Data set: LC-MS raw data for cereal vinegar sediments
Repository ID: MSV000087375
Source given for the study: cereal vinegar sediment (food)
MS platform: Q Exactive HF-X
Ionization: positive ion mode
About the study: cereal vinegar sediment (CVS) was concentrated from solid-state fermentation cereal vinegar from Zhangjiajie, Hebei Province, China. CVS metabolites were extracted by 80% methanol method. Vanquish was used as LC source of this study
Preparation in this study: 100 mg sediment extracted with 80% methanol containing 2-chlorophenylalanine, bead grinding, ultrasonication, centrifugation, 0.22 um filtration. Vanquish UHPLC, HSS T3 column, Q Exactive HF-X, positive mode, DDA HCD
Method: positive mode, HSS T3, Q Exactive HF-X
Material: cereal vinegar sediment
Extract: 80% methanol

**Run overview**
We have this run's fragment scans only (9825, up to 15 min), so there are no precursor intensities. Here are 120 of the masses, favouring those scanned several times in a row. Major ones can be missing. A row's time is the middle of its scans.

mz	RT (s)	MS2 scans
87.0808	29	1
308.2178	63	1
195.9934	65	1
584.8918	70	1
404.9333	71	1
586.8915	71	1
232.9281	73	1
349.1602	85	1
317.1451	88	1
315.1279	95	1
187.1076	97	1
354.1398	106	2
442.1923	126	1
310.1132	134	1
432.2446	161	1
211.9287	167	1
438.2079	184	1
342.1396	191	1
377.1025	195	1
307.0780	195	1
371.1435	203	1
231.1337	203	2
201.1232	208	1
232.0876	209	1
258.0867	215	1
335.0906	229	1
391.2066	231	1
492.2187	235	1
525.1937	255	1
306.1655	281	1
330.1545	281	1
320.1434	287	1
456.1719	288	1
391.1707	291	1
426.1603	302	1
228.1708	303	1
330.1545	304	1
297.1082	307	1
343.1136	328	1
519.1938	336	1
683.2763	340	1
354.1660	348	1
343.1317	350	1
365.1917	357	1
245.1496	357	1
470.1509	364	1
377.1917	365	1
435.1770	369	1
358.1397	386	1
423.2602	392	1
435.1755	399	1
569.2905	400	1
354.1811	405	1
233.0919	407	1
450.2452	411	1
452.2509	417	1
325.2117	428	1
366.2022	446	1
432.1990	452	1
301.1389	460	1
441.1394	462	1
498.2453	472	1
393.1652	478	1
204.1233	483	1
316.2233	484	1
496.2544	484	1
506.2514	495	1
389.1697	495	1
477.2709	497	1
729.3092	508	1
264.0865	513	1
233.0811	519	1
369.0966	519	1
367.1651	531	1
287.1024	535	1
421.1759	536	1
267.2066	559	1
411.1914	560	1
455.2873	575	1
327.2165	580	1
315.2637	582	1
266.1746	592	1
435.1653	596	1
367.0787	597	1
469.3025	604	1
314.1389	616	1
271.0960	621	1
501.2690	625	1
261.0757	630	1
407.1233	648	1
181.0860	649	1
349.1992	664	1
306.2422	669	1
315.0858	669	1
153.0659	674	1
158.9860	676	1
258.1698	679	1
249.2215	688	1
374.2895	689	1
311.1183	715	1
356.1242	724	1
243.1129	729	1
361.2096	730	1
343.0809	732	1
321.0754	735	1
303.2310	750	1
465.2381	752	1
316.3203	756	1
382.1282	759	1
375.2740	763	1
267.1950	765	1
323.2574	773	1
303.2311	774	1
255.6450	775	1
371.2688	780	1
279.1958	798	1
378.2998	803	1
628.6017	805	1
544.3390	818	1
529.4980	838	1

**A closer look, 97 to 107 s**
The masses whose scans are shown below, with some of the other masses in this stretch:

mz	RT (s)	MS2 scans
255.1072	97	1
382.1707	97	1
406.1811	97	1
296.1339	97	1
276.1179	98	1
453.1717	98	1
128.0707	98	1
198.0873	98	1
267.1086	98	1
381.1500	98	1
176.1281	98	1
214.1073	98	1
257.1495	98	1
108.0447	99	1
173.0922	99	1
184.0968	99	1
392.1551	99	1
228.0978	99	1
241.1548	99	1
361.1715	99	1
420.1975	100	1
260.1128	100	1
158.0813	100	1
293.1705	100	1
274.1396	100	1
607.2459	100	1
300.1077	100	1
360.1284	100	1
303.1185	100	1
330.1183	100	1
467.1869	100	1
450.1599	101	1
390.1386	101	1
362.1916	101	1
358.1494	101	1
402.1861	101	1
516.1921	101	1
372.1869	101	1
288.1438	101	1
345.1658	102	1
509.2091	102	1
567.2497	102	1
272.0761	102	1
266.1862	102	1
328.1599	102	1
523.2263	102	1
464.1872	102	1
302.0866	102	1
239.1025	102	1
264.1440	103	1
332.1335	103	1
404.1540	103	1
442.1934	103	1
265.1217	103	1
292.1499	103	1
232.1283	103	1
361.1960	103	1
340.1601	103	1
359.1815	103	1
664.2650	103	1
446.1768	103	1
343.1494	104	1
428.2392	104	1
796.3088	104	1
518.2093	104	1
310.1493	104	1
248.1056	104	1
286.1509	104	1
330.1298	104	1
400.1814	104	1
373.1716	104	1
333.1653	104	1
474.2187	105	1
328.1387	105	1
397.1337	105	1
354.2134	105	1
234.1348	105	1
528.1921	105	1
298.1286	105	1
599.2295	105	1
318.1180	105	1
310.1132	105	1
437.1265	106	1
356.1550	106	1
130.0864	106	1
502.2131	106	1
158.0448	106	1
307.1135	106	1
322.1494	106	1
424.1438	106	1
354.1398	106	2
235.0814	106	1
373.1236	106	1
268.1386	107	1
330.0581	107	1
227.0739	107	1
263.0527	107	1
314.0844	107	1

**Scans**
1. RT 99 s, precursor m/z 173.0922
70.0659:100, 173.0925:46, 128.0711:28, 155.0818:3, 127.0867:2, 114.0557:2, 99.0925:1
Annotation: Ion formula C7H13N2O3+; adduct and structure open. Likely class: Carboxylic acids and derivatives.
Peak assignments: 70.0659 C4H8N+; 128.0711 C6H10NO2+; 173.0925 precursor

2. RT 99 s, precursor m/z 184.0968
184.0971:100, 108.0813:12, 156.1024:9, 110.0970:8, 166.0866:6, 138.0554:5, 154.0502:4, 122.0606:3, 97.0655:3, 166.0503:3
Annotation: Ion formula C9H14NO3+; adduct and structure open.
Peak assignments: 97.0655 C6H9O+; 108.0813 C7H10N+; 110.0970 C7H12N+; 122.0606 C7H8NO+; 138.0554 C7H8NO2+; 154.0502 C7H8NO3+; 156.1024 C8H14NO2+; 166.0866 C9H12NO2+; 184.0971 precursor

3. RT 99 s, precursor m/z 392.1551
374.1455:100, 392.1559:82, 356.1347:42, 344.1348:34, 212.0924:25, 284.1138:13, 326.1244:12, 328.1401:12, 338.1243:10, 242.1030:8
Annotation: Tentative composition C16H26NO10+. A better scan would help confirm this.
Peak assignments: 212.0924 C10H14NO4+; 242.1030 C11H16NO5+; 284.1138 C13H18NO6+; 326.1244 C15H20NO7+; 328.1401 C15H22NO7+; 338.1243 C16H20NO7+; 344.1348 C15H22NO8+; 356.1347 C16H22NO8+; 374.1455 C16H24NO9+; 392.1559 precursor

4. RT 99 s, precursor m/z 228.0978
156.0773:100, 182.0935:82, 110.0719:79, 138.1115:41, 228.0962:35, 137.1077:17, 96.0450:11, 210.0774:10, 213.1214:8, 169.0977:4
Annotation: Ion formula C9H14N3O4+; adduct and structure open. Likely class: Carboxylic acids and derivatives.
Peak assignments: 96.0450 C5H6NO+; 110.0719 C5H8N3+; 137.1077 C8H13N2+; 156.0773 C6H10N3O2+; 169.0977 C8H13N2O2+; 182.0935 C8H12N3O2+; 228.0962 precursor

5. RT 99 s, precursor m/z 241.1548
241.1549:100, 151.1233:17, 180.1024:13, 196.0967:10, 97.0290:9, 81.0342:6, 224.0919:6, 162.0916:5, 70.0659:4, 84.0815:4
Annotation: Tentative composition C12H21N2O3+.
Peak assignments: 70.0659 C4H8N+; 81.0342 C5H5O+; 84.0815 C5H10N+; 97.0290 C5H5O2+; 151.1233 C9H15N2+; 162.0916 C10H12NO+; 180.1024 C10H14NO2+; 241.1549 precursor

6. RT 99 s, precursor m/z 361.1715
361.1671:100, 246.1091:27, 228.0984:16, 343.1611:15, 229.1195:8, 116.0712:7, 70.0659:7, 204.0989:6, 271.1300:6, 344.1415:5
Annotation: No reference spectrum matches. No formula scored well. Low-mass fragments fit 116.0712 C5H10NO2+, 70.0659 C4H8N+.

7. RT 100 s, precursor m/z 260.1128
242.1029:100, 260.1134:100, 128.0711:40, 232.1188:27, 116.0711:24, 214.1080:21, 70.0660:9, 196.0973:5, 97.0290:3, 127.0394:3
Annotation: Ion formula C11H18NO6+; adduct and structure open. Likely class: Carboxylic acids and derivatives.
Peak assignments: 70.0660 C4H8N+; 116.0711 C5H10NO2+; 128.0711 C6H10NO2+; 196.0973 C10H14NO3+; 214.1080 C10H16NO4+; 232.1188 C10H18NO5+; 242.1029 C11H16NO5+; 260.1134 precursor

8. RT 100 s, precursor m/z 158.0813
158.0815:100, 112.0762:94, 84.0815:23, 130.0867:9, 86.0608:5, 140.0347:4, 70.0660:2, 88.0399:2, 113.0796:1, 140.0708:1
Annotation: Ion formula C7H12NO3+; adduct and structure open.
Peak assignments: 84.0815 C5H10N+; 86.0608 C4H8NO+; 112.0762 C6H10NO+; 130.0867 C6H12NO2+; 158.0815 precursor

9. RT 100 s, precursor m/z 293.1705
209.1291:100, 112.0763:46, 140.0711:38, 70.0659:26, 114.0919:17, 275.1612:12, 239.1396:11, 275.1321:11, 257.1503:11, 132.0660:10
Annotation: Ion C12H25N2O6+, likely [M+H]+ of C12H24N2O6; structure open.
Peak assignments: 70.0659 C4H8N+; 112.0763 C6H10NO+; 114.0919 C6H12NO+; 132.0660 C5H10NO3+; 140.0711 C7H10NO2+; 209.1291 C11H17N2O2+; 239.1396 C12H19N2O3+; 257.1503 C12H21N2O4+; 275.1612 C12H23N2O5+

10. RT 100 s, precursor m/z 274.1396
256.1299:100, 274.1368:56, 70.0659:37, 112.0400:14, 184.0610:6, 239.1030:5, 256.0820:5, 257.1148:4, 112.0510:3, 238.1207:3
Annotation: Ion formula C11H20N3O5+; adduct and structure open.
Peak assignments: 70.0659 C4H8N+; 112.0400 C5H6NO2+; 184.0610 C8H10NO4+; 239.1030 C11H15N2O4+; 256.1299 C11H18N3O4+

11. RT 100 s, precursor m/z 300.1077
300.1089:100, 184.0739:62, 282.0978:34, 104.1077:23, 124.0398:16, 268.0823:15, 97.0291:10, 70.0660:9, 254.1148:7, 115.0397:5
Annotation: C13H18NO7+ fits the precursor's mass; [M+H]+ of C13H17NO7. Structure not assigned.
Peak assignments: 70.0660 C4H8N+; 97.0291 C5H5O2+; 104.1077 C5H14NO+; 115.0397 C5H7O3+; 124.0398 C6H6NO2+; 268.0823 C12H14NO6+; 282.0978 C13H16NO6+; 300.1089 precursor

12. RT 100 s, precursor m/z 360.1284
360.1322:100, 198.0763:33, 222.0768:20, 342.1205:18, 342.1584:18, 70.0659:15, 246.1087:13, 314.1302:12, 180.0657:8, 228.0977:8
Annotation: Ion C15H22NO9+; neutral C15H21NO9, RDBE 6; structure open.
Peak assignments: 70.0659 C4H8N+; 180.0657 C9H10NO3+; 198.0763 C9H12NO4+; 222.0768 C11H12NO4+; 342.1205 C15H20NO8+; 360.1322 precursor

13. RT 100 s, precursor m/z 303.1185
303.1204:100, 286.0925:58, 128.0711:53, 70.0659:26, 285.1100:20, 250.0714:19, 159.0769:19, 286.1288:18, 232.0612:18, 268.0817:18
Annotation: Ion formula C12H19N2O7+; adduct and structure open. Likely class: Carboxylic acids and derivatives.
Peak assignments: 70.0659 C4H8N+; 128.0711 C6H10NO2+; 159.0769 C6H11N2O3+; 232.0612 C12H10NO4+; 250.0714 C12H12NO5+; 268.0817 C12H14NO6+; 285.1100 C12H17N2O6+; 286.0925 C12H16NO7+; 303.1204 precursor

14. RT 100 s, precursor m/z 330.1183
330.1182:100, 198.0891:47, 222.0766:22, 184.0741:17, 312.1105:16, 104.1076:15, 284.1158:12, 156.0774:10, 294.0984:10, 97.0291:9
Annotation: The ion is best explained as C14H20NO8+.
Peak assignments: 97.0291 C5H5O2+; 104.1076 C5H14NO+; 198.0891 C10H14O4+•; 222.0766 C11H12NO4+; 294.0984 C14H16NO6+; 312.1105 C14H18NO7+; 330.1182 precursor

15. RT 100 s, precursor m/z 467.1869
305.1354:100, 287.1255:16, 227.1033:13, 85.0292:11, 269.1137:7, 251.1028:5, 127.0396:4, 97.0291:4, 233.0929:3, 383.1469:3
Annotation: Ion formula C18H31N2O12+; adduct and structure open.
Peak assignments: 85.0292 C4H5O2+; 227.1033 C10H15N2O4+; 251.1028 C12H15N2O4+; 269.1137 C12H17N2O5+; 287.1255 C12H19N2O6+; 305.1354 C12H21N2O7+

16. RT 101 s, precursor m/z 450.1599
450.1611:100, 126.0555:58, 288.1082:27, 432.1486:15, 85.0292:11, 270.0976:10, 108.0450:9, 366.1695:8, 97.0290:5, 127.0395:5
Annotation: Ion formula C18H28NO12+; adduct and structure open. Another ion of the same compound would help confirm this.
Peak assignments: 85.0292 C4H5O2+; 97.0290 C5H5O2+; 108.0450 C6H6NO+; 126.0555 C6H8NO2+; 127.0395 C6H7O3+; 270.0976 C12H16NO6+; 288.1082 C12H18NO7+; 450.1611 precursor

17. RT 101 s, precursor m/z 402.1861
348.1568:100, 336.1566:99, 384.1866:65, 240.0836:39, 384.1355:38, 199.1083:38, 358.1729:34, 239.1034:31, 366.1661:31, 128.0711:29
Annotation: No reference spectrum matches. No formula scored well. Mass differences fit 2 H2O to 366.1661, 3 H2O to 348.1568, C8H13NO5 to 199.1083. Low-mass fragments fit 128.0711 C6H10NO2+.

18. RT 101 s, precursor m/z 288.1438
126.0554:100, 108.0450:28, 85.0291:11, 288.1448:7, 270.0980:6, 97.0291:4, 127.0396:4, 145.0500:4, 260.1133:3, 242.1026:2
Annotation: Ion formula C13H22NO6+; adduct and structure open.
Peak assignments: 85.0291 C4H5O2+; 97.0291 C5H5O2+; 108.0450 C6H6NO+; 126.0554 C6H8NO2+; 288.1448 precursor

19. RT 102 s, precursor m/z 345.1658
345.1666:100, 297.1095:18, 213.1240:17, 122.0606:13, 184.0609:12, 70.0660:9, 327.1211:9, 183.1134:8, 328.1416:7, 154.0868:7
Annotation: Tentative composition C15H25N2O7+.
Peak assignments: 70.0660 C4H8N+; 122.0606 C7H8NO+; 154.0868 C8H12NO2+; 183.1134 C9H15N2O2+; 184.0609 C8H10NO4+; 213.1240 C10H17N2O3+; 297.1095 C13H17N2O6+; 328.1416 C15H22NO7+; 345.1666 precursor

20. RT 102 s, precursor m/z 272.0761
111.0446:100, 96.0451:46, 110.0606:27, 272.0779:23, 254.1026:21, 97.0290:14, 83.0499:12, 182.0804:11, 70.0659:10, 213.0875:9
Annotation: Tentative composition C11H14NO7+.
Peak assignments: 70.0659 C4H8N+; 83.0499 C5H7O+; 96.0451 C5H6NO+; 97.0290 C5H5O2+; 110.0606 C6H8NO+; 111.0446 C6H7O2+; 272.0779 precursor

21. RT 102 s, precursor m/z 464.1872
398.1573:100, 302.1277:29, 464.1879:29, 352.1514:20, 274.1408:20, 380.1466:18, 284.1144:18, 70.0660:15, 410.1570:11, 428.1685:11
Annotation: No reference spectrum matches. Tentative formulas, best first: C18H30N3O11+, score 0.73. If right, neutral C18H29N3O11, [M+H]+. Assuming C18H30N3O11+: assigned product ions: 428.1685 C18H26N3O9+, 410.1570 C18H24N3O8+, 398.1573 C17H24N3O8+, 380.1466 C17H22N3O7+, 352.1514 C16H22N3O6+, 284.1144 C13H18NO6+, 274.1408 C11H20N3O5+, 70.0660 C4H8N+. Mass differences fit 2 H2O to 428.1685, 3 H2O to 410.1570.

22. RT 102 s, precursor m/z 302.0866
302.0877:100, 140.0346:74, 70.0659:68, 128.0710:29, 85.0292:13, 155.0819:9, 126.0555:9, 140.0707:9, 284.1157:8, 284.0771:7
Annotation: Ion formula C12H16NO8+; adduct and structure open.
Peak assignments: 70.0659 C4H8N+; 85.0292 C4H5O2+; 126.0555 C6H8NO2+; 128.0710 C6H10NO2+; 140.0346 C6H6NO3+; 140.0707 C7H10NO2+; 284.0771 C12H14NO7+; 302.0877 precursor

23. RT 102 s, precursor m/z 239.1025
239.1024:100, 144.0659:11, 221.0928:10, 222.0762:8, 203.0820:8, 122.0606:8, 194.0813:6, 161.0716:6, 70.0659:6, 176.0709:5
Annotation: Ion formula C11H15N2O4+; adduct and structure open. Likely class: Carboxylic acids and derivatives.
Peak assignments: 70.0659 C4H8N+; 122.0606 C7H8NO+; 144.0659 C6H10NO3+; 161.0716 C9H9N2O+; 176.0709 C10H10NO2+; 194.0813 C10H12NO3+; 203.0820 C11H11N2O2+; 221.0928 C11H13N2O3+; 222.0762 C11H12NO4+; 239.1024 precursor

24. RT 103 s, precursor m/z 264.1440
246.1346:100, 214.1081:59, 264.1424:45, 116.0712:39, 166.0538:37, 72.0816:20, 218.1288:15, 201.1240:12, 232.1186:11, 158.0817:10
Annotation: Ion formula C11H22NO6+; adduct and structure open.
Peak assignments: 72.0816 C4H10N+; 116.0712 C5H10NO2+; 158.0817 C7H12NO3+; 214.1081 C10H16NO4+; 232.1186 C10H18NO5+; 246.1346 C11H20NO5+; 264.1424 precursor

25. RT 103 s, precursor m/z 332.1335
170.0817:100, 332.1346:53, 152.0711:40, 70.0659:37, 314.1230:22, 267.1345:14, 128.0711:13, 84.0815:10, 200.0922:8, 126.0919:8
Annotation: Ion formula C14H22NO8+; adduct and structure open.
Peak assignments: 70.0659 C4H8N+; 84.0815 C5H10N+; 126.0919 C7H12NO+; 128.0711 C6H10NO2+; 152.0711 C8H10NO2+; 170.0817 C8H12NO3+; 200.0922 C9H14NO4+; 332.1346 precursor

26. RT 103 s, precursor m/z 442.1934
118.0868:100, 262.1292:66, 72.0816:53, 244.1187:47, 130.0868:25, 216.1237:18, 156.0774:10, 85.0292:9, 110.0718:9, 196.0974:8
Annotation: Ion C17H32NO12+, likely [M+H]+ of C17H31NO12; structure open.
Peak assignments: 72.0816 C4H10N+; 85.0292 C4H5O2+; 118.0868 C5H12NO2+; 130.0868 C6H12NO2+; 196.0974 C10H14NO3+; 216.1237 C10H18NO4+; 244.1187 C11H18NO5+; 262.1292 C11H20NO6+

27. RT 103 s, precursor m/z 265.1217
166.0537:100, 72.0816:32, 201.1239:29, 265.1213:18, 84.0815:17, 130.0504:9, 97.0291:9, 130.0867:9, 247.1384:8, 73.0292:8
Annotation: Ion C10H21N2O4S+, likely [M+H]+ of C10H20N2O4S; structure open. Likely class: Carboxylic acids and derivatives.
Peak assignments: 72.0816 C4H10N+; 73.0292 C3H5O2+; 84.0815 C5H10N+; 97.0291 C5H5O2+; 130.0504 C5H8NO3+; 130.0867 C6H12NO2+; 166.0537 C5H12NO3S+; 201.1239 C9H17N2O3+; 265.1213 precursor
Candidates for C10H20N2O4S [M+H]+, with the chance of each: CC(C)C(N)C(=O)NC(CC[S+](C)[O-])C(=O)O 34%; other 66%

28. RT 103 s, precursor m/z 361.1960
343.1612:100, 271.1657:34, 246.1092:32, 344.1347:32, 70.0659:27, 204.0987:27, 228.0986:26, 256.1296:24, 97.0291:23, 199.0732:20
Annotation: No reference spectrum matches. No formula scored well. Low-mass fragments fit 97.0291 C5H5O2+, 70.0659 C4H8N+.

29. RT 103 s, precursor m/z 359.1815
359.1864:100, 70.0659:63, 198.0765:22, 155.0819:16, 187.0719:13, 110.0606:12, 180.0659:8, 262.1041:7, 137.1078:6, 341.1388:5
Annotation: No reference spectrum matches. Tentative formulas, best first: C16H27N2O7+, score 0.89. If right, neutral C16H26N2O7, [M+H]+. Assuming C16H27N2O7+: assigned ions: 198.0765 C9H12NO4+, 187.0719 C7H11N2O4+, 180.0659 C9H10NO3+, 155.0819 C7H11N2O2+, 137.1078 C8H13N2+, 110.0606 C6H8NO+, 70.0659 C4H8N+.

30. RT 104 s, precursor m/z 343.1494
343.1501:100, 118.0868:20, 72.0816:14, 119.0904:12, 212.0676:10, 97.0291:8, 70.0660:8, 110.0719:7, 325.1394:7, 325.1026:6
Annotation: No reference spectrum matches. No formula scored well. Mass differences fit H2O to 325.1394. Low-mass fragments fit 118.0868 C5H12NO2+, 110.0719 C5H8N3+, 97.0291 C5H5O2+, 72.0816 C4H10N+, 70.0660 C4H8N+.

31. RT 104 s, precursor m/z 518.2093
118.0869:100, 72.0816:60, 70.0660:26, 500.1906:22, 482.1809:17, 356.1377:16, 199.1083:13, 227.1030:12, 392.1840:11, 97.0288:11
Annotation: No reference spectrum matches. No formula scored well. Low-mass fragments fit 118.0869 C5H12NO2+, 97.0288 C5H5O2+, 72.0816 C4H10N+, 70.0660 C4H8N+.

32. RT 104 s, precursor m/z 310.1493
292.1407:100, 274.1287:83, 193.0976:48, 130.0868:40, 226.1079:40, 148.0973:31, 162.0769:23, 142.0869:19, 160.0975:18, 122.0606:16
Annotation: Ion C12H24NO8+, likely [M+H]+ of C12H23NO8; structure open. Likely class: Carboxylic acids and derivatives.
Peak assignments: 122.0606 C7H8NO+; 130.0868 C6H12NO2+; 142.0869 C7H12NO2+; 148.0973 C6H14NO3+; 160.0975 C7H14NO3+; 162.0769 C6H12NO4+; 226.1079 C11H16NO4+; 274.1287 C12H20NO6+; 292.1407 C12H22NO7+

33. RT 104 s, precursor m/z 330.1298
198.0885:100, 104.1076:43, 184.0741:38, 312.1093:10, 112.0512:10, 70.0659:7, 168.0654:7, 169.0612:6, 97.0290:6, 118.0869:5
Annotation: Formula only (level 4): C13H19N3O7, [M+H]+.
Peak assignments: 70.0659 C4H8N+; 97.0290 C5H5O2+; 104.1076 C5H14NO+; 112.0512 C4H6N3O+; 118.0869 C5H12NO2+; 168.0654 C8H10NO3+; 169.0612 C7H9N2O3+; 198.0885 C8H12N3O3+

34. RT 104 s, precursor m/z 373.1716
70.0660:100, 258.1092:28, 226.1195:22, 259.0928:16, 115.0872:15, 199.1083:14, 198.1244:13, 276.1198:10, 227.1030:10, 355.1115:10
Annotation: Ion C15H25N4O7+, likely [M+H]+ of C15H24N4O7; structure open. Likely class: Carboxylic acids and derivatives.
Peak assignments: 70.0660 C4H8N+; 115.0872 C5H11N2O+; 198.1244 C9H16N3O2+; 199.1083 C9H15N2O3+; 226.1195 C10H16N3O3+; 227.1030 C10H15N2O4+; 258.1092 C10H16N3O5+; 259.0928 C10H15N2O6+; 276.1198 C10H18N3O6+

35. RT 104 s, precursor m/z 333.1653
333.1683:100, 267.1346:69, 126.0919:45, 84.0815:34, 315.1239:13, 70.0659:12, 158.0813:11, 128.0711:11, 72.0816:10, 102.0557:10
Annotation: Tentative composition C14H25N2O7+.
Peak assignments: 70.0659 C4H8N+; 72.0816 C4H10N+; 84.0815 C5H10N+; 102.0557 C4H8NO2+; 126.0919 C7H12NO+; 128.0711 C6H10NO2+; 158.0813 C7H12NO3+; 267.1346 C13H19N2O4+; 333.1683 precursor

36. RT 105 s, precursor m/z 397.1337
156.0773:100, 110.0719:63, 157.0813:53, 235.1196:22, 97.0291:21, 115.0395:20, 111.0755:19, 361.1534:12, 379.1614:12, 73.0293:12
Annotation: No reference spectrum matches. No formula scored well. Mass differences fit C12H20O10 to 73.0293. Low-mass fragments fit 156.0773 C6H10N3O2+, 115.0395 C5H7O3+, 110.0719 C5H8N3+, 97.0291 C5H5O2+, 73.0293 C3H5O2+.

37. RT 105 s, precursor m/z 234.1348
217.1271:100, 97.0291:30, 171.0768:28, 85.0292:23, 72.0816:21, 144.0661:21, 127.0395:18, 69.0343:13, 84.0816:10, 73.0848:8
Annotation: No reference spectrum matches. No formula scored well. Mass differences fit C6H10O5 to 72.0816. Low-mass fragments fit 144.0661 C6H10NO3+, 85.0292 C4H5O2+, 84.0816 C5H10N+, 72.0816 C4H10N+, 69.0343 C4H5O+.

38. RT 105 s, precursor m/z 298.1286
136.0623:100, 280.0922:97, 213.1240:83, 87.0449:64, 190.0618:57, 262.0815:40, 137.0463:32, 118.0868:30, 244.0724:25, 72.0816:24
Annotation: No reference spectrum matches. No formula scored well. Low-mass fragments fit 137.0463 C5H5N4O+, 136.0623 C5H6N5+, 118.0868 C5H12NO2+, 87.0449 C4H7O2+, 72.0816 C4H10N+.

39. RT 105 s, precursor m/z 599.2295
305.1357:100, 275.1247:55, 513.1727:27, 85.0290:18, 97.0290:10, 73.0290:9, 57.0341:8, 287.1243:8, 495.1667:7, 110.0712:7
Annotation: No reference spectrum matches. No formula scored well. Mass differences fit C12H20O10 to 275.1247. Low-mass fragments fit 110.0712 C5H8N3+, 97.0290 C5H5O2+, 85.0290 C4H5O2+, 73.0290 C3H5O2+, 57.0341 C3H5O+.

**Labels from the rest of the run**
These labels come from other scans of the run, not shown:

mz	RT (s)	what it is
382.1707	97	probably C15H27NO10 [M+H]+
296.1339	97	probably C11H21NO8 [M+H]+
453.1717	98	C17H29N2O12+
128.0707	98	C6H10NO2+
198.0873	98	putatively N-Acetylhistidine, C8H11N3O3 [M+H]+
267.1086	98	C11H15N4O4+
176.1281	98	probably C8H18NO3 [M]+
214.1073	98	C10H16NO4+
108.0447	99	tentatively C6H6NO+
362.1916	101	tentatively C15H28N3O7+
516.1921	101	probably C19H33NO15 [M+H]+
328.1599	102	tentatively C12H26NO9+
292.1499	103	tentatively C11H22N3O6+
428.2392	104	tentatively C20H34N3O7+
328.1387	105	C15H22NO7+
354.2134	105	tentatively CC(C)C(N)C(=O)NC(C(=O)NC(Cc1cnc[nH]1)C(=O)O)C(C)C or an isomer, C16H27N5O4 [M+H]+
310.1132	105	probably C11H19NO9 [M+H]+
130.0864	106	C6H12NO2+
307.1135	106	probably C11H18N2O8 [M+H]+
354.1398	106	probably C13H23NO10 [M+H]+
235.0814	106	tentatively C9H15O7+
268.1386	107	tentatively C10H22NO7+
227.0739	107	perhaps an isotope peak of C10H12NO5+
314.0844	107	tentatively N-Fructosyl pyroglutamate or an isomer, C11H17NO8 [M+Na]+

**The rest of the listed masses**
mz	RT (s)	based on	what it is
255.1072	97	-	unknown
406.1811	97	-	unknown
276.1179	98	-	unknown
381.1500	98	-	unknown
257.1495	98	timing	probably [M+H-2H2O]+ of the molecule that gives 293.1705 (C12H24N2O6)
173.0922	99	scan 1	C7H13N2O3+
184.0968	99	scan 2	C9H14NO3+
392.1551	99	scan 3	tentatively C16H26NO10+
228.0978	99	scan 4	C9H14N3O4+
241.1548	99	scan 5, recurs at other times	tentatively C12H21N2O3+ (perhaps background, or a peak's tail)
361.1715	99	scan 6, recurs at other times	unknown (perhaps background, or a peak's tail)
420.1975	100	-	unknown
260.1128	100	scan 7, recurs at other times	C11H18NO6+ (perhaps background, or a peak's tail)
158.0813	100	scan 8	C7H12NO3+
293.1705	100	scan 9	probably C12H24N2O6 [M+H]+
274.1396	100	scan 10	C11H20N3O5+
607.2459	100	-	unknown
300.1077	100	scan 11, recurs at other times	probably C13H17NO7 [M+H]+ (perhaps background, or a peak's tail)
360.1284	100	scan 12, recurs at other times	C15H22NO9+ (perhaps background, or a peak's tail)
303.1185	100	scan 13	C12H19N2O7+
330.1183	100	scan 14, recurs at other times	C14H20NO8+ (perhaps background, or a peak's tail)
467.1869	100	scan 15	C18H31N2O12+
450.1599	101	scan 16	probably C18H28NO12+
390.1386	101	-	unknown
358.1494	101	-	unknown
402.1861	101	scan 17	unknown
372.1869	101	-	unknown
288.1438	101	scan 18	C13H22NO6+
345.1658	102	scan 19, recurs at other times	tentatively C15H25N2O7+ (perhaps background, or a peak's tail)
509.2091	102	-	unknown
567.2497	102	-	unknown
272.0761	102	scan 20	tentatively C11H14NO7+
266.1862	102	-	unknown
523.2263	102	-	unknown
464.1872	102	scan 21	unknown
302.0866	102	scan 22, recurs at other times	C12H16NO8+ (perhaps background, or a peak's tail)
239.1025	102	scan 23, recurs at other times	C11H15N2O4+ (perhaps background, or a peak's tail)
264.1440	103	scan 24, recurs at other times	C11H22NO6+ (perhaps background, or a peak's tail)
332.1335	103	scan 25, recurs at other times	C14H22NO8+ (perhaps background, or a peak's tail)
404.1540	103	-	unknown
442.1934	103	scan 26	probably C17H31NO12 [M+H]+
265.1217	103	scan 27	probably C10H20N2O4S [M+H]+
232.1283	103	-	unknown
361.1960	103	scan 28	unknown
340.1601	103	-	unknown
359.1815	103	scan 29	unknown
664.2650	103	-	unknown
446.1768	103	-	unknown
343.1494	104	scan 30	unknown
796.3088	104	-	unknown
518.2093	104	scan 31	unknown
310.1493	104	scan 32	probably C12H23NO8 [M+H]+
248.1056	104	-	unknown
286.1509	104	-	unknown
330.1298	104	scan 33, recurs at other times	probably C13H19N3O7 [M+H]+ (perhaps background, or a peak's tail)
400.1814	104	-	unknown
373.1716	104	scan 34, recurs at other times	probably C15H24N4O7 [M+H]+ (perhaps background, or a peak's tail)
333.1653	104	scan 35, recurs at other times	tentatively C14H25N2O7+ (perhaps background, or a peak's tail)
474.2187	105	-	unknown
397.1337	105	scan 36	unknown
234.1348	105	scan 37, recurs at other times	unknown (perhaps background, or a peak's tail)
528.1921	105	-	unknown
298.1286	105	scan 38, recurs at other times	unknown (perhaps background, or a peak's tail)
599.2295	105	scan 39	unknown
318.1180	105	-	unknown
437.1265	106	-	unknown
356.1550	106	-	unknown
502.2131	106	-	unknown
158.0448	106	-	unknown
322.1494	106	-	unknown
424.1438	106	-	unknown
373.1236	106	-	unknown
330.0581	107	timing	probably [M+K]+ of the molecule that gives 314.0844 (tentatively N-Fructosyl pyroglutamate or an isomer)
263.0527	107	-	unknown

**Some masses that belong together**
- At 100 s, 2 masses probably come from one molecule, C12H24N2O6: 293.1705 [M+H]+ and 257.1495 [M+H-2H2O]+.
- At 107 s, 2 masses probably come from one molecule, tentatively N-Fructosyl pyroglutamate or an isomer (C11H17NO8): 314.0844 [M+Na]+ and 330.0581 [M+K]+.